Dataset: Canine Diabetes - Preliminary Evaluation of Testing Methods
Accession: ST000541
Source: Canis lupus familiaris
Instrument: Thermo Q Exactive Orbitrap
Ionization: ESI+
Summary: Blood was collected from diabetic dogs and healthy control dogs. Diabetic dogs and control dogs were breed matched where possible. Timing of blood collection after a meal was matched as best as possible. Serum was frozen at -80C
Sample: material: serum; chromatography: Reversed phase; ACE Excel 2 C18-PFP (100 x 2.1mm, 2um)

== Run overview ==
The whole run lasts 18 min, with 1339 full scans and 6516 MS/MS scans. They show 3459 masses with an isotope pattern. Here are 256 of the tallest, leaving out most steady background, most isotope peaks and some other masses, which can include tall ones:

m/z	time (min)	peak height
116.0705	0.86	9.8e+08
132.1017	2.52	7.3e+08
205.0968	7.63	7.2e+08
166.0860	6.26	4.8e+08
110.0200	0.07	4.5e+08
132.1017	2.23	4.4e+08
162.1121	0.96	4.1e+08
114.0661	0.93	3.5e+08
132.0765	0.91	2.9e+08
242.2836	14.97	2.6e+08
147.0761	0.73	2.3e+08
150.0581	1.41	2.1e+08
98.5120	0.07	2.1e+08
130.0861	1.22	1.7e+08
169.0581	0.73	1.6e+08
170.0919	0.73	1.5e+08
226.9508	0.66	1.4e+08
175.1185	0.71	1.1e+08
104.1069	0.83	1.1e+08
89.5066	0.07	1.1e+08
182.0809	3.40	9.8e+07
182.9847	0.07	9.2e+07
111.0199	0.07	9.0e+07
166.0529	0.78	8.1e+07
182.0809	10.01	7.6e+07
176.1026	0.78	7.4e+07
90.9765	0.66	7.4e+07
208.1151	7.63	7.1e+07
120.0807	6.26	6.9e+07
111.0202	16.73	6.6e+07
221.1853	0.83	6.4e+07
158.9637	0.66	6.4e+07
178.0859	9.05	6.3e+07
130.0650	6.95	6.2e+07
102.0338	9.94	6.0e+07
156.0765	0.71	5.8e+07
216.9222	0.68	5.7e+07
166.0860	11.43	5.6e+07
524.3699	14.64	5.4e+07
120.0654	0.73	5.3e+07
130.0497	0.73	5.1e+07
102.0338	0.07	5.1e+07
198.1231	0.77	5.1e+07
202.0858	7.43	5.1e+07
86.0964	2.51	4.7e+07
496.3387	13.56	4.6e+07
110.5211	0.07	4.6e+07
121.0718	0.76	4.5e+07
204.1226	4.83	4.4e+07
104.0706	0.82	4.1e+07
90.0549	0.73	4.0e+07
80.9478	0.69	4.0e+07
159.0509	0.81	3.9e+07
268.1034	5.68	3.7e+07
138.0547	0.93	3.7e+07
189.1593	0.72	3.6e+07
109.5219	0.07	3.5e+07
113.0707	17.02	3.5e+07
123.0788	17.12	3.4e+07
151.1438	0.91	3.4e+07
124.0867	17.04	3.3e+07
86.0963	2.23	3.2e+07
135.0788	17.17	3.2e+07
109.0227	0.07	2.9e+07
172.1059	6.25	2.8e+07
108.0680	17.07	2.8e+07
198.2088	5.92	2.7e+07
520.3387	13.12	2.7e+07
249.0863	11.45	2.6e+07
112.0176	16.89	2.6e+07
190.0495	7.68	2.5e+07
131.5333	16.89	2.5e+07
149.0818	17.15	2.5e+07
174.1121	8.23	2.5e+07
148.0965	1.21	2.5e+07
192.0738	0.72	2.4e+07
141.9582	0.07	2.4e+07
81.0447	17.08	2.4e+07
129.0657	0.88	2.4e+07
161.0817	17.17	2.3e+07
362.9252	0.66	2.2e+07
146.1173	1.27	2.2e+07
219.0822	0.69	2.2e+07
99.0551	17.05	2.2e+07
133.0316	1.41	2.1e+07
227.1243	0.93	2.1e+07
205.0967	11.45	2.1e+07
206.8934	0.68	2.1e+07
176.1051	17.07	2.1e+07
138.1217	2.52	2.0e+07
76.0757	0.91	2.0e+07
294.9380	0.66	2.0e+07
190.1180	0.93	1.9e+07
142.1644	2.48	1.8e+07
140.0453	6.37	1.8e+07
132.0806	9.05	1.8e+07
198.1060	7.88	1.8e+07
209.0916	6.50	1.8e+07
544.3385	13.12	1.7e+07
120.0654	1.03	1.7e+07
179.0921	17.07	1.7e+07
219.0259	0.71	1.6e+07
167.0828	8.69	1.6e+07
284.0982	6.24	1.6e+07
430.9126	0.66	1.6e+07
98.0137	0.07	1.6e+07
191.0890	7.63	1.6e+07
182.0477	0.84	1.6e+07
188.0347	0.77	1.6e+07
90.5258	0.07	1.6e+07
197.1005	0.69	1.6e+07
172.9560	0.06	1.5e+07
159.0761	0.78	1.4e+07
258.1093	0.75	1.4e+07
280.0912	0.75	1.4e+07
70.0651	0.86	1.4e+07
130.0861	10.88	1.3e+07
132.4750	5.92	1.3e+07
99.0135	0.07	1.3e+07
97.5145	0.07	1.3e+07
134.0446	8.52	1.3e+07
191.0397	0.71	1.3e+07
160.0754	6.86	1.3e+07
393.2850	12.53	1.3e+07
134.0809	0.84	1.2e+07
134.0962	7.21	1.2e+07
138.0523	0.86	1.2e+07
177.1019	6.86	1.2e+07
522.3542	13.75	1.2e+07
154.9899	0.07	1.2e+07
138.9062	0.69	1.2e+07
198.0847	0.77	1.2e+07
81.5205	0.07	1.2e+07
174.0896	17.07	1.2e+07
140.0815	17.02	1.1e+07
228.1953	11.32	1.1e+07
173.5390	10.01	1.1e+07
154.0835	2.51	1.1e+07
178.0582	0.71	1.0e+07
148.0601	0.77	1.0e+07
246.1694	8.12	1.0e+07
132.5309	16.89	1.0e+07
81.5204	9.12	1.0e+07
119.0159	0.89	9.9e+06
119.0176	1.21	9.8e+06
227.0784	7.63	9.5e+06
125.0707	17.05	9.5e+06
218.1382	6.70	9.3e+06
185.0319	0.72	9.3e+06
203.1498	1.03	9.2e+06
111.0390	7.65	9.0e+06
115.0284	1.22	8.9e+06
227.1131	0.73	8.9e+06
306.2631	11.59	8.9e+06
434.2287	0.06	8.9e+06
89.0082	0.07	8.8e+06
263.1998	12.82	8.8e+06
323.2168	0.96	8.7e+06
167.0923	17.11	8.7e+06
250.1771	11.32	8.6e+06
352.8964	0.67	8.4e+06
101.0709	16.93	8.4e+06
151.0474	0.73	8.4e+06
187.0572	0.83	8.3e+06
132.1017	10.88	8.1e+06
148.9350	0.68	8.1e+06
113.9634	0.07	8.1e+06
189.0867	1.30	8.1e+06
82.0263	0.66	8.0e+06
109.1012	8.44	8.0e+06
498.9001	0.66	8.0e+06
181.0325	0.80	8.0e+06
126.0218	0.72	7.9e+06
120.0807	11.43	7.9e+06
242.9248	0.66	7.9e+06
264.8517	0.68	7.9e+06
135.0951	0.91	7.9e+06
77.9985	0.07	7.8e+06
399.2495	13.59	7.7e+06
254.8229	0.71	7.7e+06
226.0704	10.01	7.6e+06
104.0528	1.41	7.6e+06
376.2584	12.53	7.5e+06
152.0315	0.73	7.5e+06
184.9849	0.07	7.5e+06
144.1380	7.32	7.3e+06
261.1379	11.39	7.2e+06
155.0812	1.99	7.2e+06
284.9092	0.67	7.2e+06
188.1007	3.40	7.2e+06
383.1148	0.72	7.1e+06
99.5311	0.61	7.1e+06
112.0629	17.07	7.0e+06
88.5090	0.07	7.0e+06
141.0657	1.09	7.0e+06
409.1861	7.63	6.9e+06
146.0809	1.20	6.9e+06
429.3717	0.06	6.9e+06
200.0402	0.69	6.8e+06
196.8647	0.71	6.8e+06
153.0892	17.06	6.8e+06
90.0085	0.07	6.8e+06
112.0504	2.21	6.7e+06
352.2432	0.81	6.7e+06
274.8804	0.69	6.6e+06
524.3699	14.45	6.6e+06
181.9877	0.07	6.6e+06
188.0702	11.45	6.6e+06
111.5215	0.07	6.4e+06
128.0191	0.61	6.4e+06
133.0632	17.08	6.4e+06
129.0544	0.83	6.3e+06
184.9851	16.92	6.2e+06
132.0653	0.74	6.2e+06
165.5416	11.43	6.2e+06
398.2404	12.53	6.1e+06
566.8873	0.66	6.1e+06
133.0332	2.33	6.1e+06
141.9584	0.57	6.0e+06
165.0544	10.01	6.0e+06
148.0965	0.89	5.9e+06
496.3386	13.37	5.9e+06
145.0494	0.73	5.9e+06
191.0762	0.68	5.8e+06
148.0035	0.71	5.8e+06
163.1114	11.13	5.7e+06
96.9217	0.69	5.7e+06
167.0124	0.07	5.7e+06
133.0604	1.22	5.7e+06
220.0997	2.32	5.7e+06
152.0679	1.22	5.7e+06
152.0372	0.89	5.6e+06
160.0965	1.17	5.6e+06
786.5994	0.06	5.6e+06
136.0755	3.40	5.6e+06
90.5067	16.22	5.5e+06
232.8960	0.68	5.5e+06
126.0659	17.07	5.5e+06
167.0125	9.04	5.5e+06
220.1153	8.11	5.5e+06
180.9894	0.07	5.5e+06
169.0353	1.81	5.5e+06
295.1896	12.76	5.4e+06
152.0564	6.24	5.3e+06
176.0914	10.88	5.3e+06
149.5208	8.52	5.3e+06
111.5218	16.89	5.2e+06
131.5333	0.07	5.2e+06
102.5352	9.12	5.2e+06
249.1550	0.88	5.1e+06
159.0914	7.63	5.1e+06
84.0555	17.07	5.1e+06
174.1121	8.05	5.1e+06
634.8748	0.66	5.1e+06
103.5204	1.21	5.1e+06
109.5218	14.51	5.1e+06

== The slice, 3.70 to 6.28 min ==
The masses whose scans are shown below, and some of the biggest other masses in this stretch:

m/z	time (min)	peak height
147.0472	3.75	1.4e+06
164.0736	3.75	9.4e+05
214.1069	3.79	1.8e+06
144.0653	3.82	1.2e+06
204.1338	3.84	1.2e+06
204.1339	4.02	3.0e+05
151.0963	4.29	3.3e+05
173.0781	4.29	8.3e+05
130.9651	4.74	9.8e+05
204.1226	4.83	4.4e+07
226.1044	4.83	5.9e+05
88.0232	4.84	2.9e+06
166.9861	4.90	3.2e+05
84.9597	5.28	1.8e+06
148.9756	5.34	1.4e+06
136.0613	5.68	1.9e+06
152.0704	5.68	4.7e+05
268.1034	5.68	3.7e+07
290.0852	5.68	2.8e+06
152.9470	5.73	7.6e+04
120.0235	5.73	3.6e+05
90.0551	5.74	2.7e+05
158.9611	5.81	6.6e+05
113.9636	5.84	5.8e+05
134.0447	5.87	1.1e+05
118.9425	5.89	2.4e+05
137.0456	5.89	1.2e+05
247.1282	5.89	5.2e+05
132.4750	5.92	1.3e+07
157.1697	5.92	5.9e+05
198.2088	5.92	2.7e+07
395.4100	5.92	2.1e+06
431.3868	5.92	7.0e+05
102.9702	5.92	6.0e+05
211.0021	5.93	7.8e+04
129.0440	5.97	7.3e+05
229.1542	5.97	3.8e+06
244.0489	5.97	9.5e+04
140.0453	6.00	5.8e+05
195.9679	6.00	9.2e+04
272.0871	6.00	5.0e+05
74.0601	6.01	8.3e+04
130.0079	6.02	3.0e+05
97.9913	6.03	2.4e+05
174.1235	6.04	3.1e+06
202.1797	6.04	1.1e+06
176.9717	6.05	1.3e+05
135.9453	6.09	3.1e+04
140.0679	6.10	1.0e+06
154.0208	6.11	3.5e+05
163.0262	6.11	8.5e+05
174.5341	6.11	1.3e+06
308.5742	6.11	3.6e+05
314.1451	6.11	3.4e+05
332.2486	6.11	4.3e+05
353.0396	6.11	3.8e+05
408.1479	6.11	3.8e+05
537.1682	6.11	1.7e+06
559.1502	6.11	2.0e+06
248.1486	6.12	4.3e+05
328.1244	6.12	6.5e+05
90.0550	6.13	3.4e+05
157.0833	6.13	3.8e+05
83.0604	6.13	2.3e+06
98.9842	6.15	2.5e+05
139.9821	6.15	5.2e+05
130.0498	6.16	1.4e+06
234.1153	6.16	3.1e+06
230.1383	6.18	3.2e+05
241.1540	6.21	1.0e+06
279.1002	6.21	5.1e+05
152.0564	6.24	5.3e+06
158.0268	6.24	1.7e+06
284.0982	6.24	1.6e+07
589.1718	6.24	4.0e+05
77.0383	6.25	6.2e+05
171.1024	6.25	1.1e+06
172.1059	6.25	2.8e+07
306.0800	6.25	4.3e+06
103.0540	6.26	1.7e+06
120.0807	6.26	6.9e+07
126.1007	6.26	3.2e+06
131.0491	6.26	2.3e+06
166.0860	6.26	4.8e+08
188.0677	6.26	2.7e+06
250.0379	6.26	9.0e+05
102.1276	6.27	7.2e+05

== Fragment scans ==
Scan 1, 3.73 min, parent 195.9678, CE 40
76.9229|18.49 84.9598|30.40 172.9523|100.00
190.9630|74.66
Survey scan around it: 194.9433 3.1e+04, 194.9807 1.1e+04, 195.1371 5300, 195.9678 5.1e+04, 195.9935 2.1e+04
Likely inorganic or metal-containing ion.

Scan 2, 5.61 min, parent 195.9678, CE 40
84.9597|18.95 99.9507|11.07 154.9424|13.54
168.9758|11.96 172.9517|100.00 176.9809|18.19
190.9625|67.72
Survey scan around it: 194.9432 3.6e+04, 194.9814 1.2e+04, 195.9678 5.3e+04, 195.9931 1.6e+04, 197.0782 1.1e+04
Likely inorganic or metal-containing ion.

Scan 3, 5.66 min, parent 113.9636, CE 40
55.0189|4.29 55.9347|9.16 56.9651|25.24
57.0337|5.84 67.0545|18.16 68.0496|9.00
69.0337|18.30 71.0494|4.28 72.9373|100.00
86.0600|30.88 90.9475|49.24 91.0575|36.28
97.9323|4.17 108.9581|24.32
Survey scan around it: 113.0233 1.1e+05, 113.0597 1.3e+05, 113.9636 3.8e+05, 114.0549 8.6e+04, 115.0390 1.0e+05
Likely iron adduct ion: FeC2H4NO+.

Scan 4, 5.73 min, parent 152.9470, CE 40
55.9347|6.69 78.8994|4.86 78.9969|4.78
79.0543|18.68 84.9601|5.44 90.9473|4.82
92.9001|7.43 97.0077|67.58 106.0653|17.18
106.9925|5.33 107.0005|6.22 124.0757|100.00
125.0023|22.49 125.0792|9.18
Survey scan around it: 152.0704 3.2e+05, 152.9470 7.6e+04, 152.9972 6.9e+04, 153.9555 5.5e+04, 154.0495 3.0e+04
No formula scored well. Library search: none. The spectrum may be mixed.

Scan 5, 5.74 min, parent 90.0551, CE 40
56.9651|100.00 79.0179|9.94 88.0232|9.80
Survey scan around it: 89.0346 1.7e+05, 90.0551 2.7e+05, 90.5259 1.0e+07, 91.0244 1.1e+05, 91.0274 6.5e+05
Best ion formula, uncertain: C3H8NO2+. Much of the strong signal is not assigned to this ion. The spectrum may be mixed.

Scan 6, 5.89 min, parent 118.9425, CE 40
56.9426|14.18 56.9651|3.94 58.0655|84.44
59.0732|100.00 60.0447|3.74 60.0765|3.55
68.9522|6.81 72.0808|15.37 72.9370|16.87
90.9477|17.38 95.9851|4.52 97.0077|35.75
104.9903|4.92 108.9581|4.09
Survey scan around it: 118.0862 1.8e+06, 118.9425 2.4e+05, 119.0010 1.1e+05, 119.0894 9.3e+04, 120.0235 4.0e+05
Likely iron adduct ion: FeCH3O3+. The spectrum may be mixed.

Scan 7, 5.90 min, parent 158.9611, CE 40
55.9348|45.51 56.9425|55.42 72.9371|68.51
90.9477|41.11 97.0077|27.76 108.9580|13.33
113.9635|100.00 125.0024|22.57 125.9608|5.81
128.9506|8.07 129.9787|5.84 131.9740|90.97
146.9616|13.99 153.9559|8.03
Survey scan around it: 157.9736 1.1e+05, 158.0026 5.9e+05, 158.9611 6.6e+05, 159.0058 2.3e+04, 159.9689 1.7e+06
Likely inorganic or metal-containing ion.

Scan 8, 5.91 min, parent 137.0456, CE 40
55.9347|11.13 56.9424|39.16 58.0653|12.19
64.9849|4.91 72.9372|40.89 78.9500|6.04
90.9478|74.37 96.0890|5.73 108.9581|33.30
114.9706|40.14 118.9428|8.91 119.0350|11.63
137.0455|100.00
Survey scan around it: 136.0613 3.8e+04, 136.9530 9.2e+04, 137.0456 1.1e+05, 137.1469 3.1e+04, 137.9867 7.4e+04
Best ion formula, uncertain: C5H5N4O+. May be an in-source fragment. Much of the strong signal is not assigned to this ion. The spectrum may be mixed.

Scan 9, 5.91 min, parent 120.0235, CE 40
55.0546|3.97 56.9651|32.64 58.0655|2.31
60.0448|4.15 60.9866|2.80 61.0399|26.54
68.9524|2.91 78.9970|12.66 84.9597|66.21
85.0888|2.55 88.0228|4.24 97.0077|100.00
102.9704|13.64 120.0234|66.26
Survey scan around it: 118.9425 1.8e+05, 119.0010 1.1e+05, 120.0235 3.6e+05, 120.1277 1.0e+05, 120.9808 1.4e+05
Likely inorganic or metal-containing ion. This scan alone may not settle the call.

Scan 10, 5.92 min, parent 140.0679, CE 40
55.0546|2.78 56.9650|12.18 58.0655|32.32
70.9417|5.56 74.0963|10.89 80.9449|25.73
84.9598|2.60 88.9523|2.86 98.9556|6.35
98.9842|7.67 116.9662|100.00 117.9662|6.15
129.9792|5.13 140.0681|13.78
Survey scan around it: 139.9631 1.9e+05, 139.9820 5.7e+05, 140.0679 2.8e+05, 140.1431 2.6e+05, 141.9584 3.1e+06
Likely inorganic or metal-containing ion. The spectrum may be mixed.

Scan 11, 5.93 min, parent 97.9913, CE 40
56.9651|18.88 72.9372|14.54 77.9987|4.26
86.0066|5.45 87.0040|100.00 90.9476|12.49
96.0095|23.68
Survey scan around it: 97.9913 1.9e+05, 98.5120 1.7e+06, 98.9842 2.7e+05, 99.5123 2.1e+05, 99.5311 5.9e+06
Likely inorganic or metal-containing ion. This scan alone may not settle the call. The spectrum may be mixed.

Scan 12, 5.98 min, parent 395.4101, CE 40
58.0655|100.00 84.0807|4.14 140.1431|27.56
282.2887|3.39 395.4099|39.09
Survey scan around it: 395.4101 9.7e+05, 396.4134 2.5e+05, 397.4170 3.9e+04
Level 2: HALS: 61260-55-7 | C24H50N4 | [M+H]+ | CC1(C)CC(NCCCCCCNC2CC(C)(C)NC(C)(C)C2)CC(C)(C)N1. Class: Organoheterocyclic compounds.

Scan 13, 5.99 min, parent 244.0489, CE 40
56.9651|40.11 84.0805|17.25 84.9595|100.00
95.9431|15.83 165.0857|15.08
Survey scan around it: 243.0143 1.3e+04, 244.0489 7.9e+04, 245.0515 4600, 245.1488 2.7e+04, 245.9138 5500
Likely inorganic or metal-containing ion.

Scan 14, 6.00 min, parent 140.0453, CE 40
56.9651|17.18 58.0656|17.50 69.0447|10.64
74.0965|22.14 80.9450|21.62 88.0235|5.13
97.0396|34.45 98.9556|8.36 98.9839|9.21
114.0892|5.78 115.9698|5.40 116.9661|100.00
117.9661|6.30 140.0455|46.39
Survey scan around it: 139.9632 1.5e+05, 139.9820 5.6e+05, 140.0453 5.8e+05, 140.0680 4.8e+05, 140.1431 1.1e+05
Precursor loses HNCO to 97.0396. No formula scored well. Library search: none. The spectrum may be mixed.

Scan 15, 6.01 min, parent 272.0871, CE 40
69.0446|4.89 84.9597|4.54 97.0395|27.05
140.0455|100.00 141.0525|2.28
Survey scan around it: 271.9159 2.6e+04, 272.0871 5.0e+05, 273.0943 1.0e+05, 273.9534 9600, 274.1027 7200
Precursor loses C5H8O4 to 140.0455. Likely 5-Formyl-cytidine, Nc1nc(=O)n(C2OC(CO)C(O)C2O)cc1C=O (C10H13N3O6, [M+H]+). Likely class: Pyrimidine nucleosides.
Structure candidates for C10H13N3O6 [M+H]+, most likely first:
  5-Formyl-cytidine, Nc1nc(=O)n(C2OC(CO)C(O)C2O)cc1C=O, p=78%
  not listed, p=22%

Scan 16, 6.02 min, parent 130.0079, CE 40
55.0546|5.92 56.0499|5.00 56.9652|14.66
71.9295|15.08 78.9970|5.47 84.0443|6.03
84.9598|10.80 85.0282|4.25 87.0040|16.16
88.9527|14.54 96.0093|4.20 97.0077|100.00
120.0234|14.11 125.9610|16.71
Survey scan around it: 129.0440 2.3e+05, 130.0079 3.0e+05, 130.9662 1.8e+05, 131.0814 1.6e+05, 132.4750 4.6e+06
No formula scored well. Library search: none.

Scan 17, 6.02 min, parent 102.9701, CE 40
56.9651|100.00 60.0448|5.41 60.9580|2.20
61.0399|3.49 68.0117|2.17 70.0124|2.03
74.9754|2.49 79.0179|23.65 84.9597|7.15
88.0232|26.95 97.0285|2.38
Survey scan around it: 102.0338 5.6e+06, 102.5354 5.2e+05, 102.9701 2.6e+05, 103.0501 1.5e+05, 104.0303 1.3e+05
Precursor loses CH2O2 to 56.9651. No formula scored well. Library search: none. The spectrum may be mixed.

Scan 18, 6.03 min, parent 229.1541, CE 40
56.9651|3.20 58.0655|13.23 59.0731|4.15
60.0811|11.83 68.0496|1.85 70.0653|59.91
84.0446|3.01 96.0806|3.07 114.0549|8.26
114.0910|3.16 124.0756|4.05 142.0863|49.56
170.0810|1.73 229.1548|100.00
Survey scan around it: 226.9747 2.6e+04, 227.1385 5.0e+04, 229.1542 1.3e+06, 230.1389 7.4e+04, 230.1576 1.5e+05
Tentatively Tmap, CC(C(=O)N1CCCC1C(=O)[O-])[N+](C)(C)C (C11H21N2O3, [M]+). Likely class: Carboxylic acids and derivatives.
Structure candidates for C11H20N2O3 [M]+, most likely first:
  Tmap, CC(C(=O)N1CCCC1C(=O)[O-])[N+](C)(C)C, p=69%
  not listed, p=31%

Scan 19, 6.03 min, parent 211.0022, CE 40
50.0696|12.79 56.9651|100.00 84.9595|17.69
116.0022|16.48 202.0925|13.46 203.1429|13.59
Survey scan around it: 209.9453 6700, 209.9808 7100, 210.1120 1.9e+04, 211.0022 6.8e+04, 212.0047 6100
Likely inorganic or metal-containing ion. This scan alone may not settle the call.

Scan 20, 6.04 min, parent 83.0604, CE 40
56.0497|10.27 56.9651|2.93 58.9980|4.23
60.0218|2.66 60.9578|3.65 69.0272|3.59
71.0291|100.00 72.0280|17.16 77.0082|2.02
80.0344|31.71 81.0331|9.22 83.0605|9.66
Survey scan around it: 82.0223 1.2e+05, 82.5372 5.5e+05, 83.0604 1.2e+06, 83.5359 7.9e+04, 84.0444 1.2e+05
Precursor loses HCN to 56.0497. Best ion formula, uncertain: C4H7N2+. This scan alone may not settle the call. Much of the strong signal is not assigned to this ion.

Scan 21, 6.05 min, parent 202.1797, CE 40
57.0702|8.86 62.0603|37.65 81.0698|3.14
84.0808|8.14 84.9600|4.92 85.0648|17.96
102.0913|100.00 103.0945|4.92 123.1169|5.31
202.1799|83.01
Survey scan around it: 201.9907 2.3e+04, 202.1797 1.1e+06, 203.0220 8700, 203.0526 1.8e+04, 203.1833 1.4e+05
Level 2: 4-Hydroxy-1-(2-hydroxyethyl)-2,2,6,6-tetramethylpiperidine | C11H23NO2 | [M+H]+ | CC1(C)CC(O)CC(C)(C)N1CCO

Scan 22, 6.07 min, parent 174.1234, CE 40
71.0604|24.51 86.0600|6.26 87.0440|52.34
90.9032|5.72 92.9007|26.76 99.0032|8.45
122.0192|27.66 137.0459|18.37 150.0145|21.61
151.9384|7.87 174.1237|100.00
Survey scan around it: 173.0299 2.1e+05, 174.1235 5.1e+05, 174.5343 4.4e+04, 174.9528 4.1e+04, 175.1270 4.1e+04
Best ion formula, uncertain: C7H16N3O2+.

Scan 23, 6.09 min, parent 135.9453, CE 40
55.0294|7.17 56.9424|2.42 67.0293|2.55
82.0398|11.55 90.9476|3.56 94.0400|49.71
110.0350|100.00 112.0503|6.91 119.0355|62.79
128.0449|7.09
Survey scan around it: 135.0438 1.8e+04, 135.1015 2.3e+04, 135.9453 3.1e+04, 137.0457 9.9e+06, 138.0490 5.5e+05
No formula scored well. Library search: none. The spectrum may be mixed.

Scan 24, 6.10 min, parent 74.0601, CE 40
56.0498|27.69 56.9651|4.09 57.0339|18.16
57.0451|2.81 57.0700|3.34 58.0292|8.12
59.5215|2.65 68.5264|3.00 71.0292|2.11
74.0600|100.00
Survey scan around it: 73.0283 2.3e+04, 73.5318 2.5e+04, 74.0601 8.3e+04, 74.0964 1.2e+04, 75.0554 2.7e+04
Precursor loses NH3 to 57.0339, H2O to 56.0498. Likely formula C3H7NO ([M+H]+, ion C3H8NO+).
Structure candidates for C3H7NO [M+H]+, most likely first:
  Aminoacetone, CC(=O)CN, p=24%
  Acetone oxime, CC(C)=NO, p=6%
  N-Methylacetamide, CNC(C)=O, p=3%
  3-Aminopropanal, NCCC=O, p=3%
  not listed, p=64%

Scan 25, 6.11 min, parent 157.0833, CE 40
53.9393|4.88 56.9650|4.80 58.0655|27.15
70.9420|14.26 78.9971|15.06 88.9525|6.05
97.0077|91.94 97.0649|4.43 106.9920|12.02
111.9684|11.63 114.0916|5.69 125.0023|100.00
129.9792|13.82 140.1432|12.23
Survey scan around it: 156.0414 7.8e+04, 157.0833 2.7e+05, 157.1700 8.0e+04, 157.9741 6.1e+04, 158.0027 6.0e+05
Best ion formula, uncertain: C6H14NaO3+. This ion alone may not settle the call. Much of the strong signal is not assigned to this ion.

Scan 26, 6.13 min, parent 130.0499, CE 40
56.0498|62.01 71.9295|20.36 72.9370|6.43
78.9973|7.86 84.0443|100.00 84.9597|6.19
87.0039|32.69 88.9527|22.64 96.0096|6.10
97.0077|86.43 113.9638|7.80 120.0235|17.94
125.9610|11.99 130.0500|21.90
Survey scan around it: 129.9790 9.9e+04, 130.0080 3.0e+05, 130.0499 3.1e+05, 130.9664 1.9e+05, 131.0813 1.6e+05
Precursor loses CH2O2 to 84.0443, C2H2O3 to 56.0498. Composition C5H8NO3+; not identified further. May be an in-source fragment. Much of the strong signal is not assigned to this ion. The spectrum may be mixed.

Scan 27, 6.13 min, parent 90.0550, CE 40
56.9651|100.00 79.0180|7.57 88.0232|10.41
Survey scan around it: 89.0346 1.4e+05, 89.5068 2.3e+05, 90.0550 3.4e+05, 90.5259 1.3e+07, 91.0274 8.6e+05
Best ion formula, uncertain: C3H8NO2+. Much of the strong signal is not assigned to this ion. The spectrum may be mixed.

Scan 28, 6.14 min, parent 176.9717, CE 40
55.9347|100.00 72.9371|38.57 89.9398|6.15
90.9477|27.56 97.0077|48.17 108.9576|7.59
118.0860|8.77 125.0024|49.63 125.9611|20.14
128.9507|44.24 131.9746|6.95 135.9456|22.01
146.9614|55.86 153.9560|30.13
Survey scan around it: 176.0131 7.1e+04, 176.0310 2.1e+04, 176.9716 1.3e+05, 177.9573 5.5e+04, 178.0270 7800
Likely inorganic or metal-containing ion.

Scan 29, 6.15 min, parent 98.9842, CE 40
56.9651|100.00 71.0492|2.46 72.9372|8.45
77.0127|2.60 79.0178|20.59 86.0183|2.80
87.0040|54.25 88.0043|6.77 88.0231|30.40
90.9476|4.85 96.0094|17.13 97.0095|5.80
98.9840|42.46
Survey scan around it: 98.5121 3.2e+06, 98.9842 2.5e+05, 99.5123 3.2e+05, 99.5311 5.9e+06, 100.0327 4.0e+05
Best ion formula, uncertain: C2H4KO2+. Much of the strong signal is not assigned to this ion. The spectrum may be mixed.

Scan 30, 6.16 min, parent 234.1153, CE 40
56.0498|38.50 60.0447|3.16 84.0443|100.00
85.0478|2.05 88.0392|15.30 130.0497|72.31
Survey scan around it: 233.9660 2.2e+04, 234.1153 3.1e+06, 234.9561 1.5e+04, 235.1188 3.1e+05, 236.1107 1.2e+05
Best ion formula, uncertain: C10H20NO3S+. Likely class: Carboxylic acids and derivatives.
Structure candidates, most likely first:
  CCCC[S+](C)CC(NC(C)=O)C(=O)O as [M]+ (in silico), p=13%
  2-acetamido-3-pentylsulfanylpropanoic acid, CCCCCSCC(NC(C)=O)C(=O)O as [M+H]+, p=3%
  not listed, p=84%

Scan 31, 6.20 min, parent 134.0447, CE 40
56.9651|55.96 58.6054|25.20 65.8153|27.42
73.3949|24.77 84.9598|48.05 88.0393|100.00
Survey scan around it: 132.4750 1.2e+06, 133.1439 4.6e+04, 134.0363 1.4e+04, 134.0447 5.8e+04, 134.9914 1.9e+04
Precursor loses CH2O2 to 88.0393. Tentatively Aspartic acid, NC(CC(=O)O)C(=O)O (C4H7NO4, [M+H]+). Much of the strong signal is not assigned to this ion.

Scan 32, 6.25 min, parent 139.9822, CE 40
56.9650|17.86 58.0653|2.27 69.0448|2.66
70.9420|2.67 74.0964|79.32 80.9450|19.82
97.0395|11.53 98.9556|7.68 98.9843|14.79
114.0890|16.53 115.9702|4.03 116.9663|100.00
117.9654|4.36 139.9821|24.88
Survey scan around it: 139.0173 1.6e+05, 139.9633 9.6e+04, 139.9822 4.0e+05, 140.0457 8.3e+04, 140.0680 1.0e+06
Likely inorganic or metal-containing ion. The spectrum may be mixed.

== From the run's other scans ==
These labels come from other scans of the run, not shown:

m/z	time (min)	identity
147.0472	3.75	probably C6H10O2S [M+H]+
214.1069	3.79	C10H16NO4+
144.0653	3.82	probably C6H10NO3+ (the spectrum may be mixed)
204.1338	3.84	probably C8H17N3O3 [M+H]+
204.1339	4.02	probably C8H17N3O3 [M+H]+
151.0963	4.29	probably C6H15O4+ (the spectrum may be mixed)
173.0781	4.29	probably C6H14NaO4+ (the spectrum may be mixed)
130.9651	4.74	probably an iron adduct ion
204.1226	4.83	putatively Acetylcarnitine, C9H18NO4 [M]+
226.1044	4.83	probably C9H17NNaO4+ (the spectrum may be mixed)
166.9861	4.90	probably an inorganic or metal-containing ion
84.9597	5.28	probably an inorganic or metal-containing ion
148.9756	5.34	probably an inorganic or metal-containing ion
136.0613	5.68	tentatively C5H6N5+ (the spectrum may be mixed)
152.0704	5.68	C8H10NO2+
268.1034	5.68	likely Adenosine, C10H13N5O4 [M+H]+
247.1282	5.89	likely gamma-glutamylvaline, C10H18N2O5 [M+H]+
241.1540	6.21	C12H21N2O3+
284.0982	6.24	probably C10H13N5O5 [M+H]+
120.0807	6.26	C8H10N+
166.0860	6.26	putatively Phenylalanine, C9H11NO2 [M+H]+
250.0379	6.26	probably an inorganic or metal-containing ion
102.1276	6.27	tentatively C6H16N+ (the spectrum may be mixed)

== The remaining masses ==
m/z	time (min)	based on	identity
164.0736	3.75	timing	probably [M+NH4]+ of the molecule that gives 147.0472 (C6H10O2S)
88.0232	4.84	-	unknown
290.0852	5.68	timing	probably [M+Na]+ of the molecule that gives 268.1034 (likely Adenosine)
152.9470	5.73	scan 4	unknown
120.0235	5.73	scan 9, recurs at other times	probably an inorganic or metal-containing ion (perhaps background, or a peak's tail)
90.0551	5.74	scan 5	tentatively C3H8NO2+ (the spectrum may be mixed)
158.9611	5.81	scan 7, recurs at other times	probably an inorganic or metal-containing ion (perhaps background, or a peak's tail)
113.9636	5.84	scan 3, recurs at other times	probably an iron adduct ion (perhaps background, or a peak's tail)
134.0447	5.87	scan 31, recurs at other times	tentatively Aspartic acid, C4H7NO4 [M+H]+ (the spectrum may be mixed) (perhaps background, or a peak's tail)
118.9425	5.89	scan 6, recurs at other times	probably an iron adduct ion (perhaps background, or a peak's tail)
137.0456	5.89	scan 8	tentatively C5H5N4O+ (the spectrum may be mixed)
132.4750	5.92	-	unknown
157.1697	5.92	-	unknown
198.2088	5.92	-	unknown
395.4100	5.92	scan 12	putatively HALS: 61260-55-7, C24H50N4 [M+H]+, usually a lab contaminant
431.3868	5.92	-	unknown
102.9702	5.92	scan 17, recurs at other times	unknown (perhaps background, or a peak's tail)
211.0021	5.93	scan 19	probably an inorganic or metal-containing ion
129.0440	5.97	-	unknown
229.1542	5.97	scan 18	tentatively Tmap, C11H21N2O3 [M]+
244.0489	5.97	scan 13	probably an inorganic or metal-containing ion
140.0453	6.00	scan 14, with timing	probably an in-source fragment of the molecule that gives 272.0871 (likely 5-Formyl-cytidine)
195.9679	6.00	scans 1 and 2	probably an inorganic or metal-containing ion
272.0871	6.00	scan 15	likely 5-Formyl-cytidine, C10H13N3O6 [M+H]+
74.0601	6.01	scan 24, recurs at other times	probably C3H7NO [M+H]+ (perhaps background, or a peak's tail)
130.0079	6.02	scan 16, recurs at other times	unknown (perhaps background, or a peak's tail)
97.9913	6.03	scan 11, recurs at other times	probably an inorganic or metal-containing ion (perhaps background, or a peak's tail)
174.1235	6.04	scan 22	tentatively C7H16N3O2+
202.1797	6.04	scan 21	putatively 4-Hydroxy-1-(2-hydroxyethyl)-2,2,6,6-tetramethylpiperidine, C11H23NO2 [M+H]+, usually a lab contaminant
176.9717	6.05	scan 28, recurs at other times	probably an inorganic or metal-containing ion (perhaps background, or a peak's tail)
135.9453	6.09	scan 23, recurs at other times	unknown (perhaps background, or a peak's tail)
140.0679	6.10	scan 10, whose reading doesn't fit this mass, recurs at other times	unknown (perhaps background, or a peak's tail)
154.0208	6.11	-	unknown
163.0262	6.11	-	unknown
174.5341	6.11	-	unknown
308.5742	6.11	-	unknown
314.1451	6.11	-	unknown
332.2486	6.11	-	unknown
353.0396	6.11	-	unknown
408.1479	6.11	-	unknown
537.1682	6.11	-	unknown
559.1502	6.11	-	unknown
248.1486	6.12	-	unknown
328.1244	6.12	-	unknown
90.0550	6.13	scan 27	tentatively C3H8NO2+ (the spectrum may be mixed)
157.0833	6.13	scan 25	tentatively C6H14NaO3+ (the spectrum may be mixed)
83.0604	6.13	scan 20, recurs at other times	tentatively C4H7N2+ (the spectrum may be mixed) (perhaps background, or a peak's tail)
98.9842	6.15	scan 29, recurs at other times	tentatively C2H4KO2+ (the spectrum may be mixed) (perhaps background, or a peak's tail)
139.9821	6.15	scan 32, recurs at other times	probably an inorganic or metal-containing ion (perhaps background, or a peak's tail)
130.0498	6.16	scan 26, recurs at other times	probably C5H8NO3+ (the spectrum may be mixed) (perhaps background, or a peak's tail)
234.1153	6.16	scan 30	tentatively C10H20NO3S+
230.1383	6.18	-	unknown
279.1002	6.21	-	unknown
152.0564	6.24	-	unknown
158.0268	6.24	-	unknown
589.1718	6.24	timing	probably [2M+Na]+ of the molecule that gives 284.0982 (C10H13N5O5)
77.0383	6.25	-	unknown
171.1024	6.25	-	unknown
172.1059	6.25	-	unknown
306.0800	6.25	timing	probably [M+Na]+ of the molecule that gives 284.0982 (C10H13N5O5)
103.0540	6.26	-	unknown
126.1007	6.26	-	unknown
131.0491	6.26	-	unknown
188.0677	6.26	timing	probably [M+Na]+ of the molecule that gives 166.0860 (putatively Phenylalanine)

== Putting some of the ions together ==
- At 3.75 min, 2 masses probably come from one molecule, C6H10O2S: 147.0472 [M+H]+ and 164.0736 [M+NH4]+.
- At 5.68 min, 2 masses probably come from one molecule, likely Adenosine (C10H13N5O4): 268.1034 [M+H]+ and 290.0852 [M+Na]+.
- At 6.00 min, 2 masses probably come from one molecule, likely 5-Formyl-cytidine (C10H13N3O6): 272.0871 [M+H]+ and 140.0453 fragment.
- At 6.24 min, 3 masses probably come from one molecule, C10H13N5O5: 284.0982 [M+H]+, 306.0800 [M+Na]+ and 589.1718 [2M+Na]+.
- At 6.26 min, 2 masses probably come from one molecule, putatively Phenylalanine (C9H11NO2): 166.0860 [M+H]+ and 188.0677 [M+Na]+.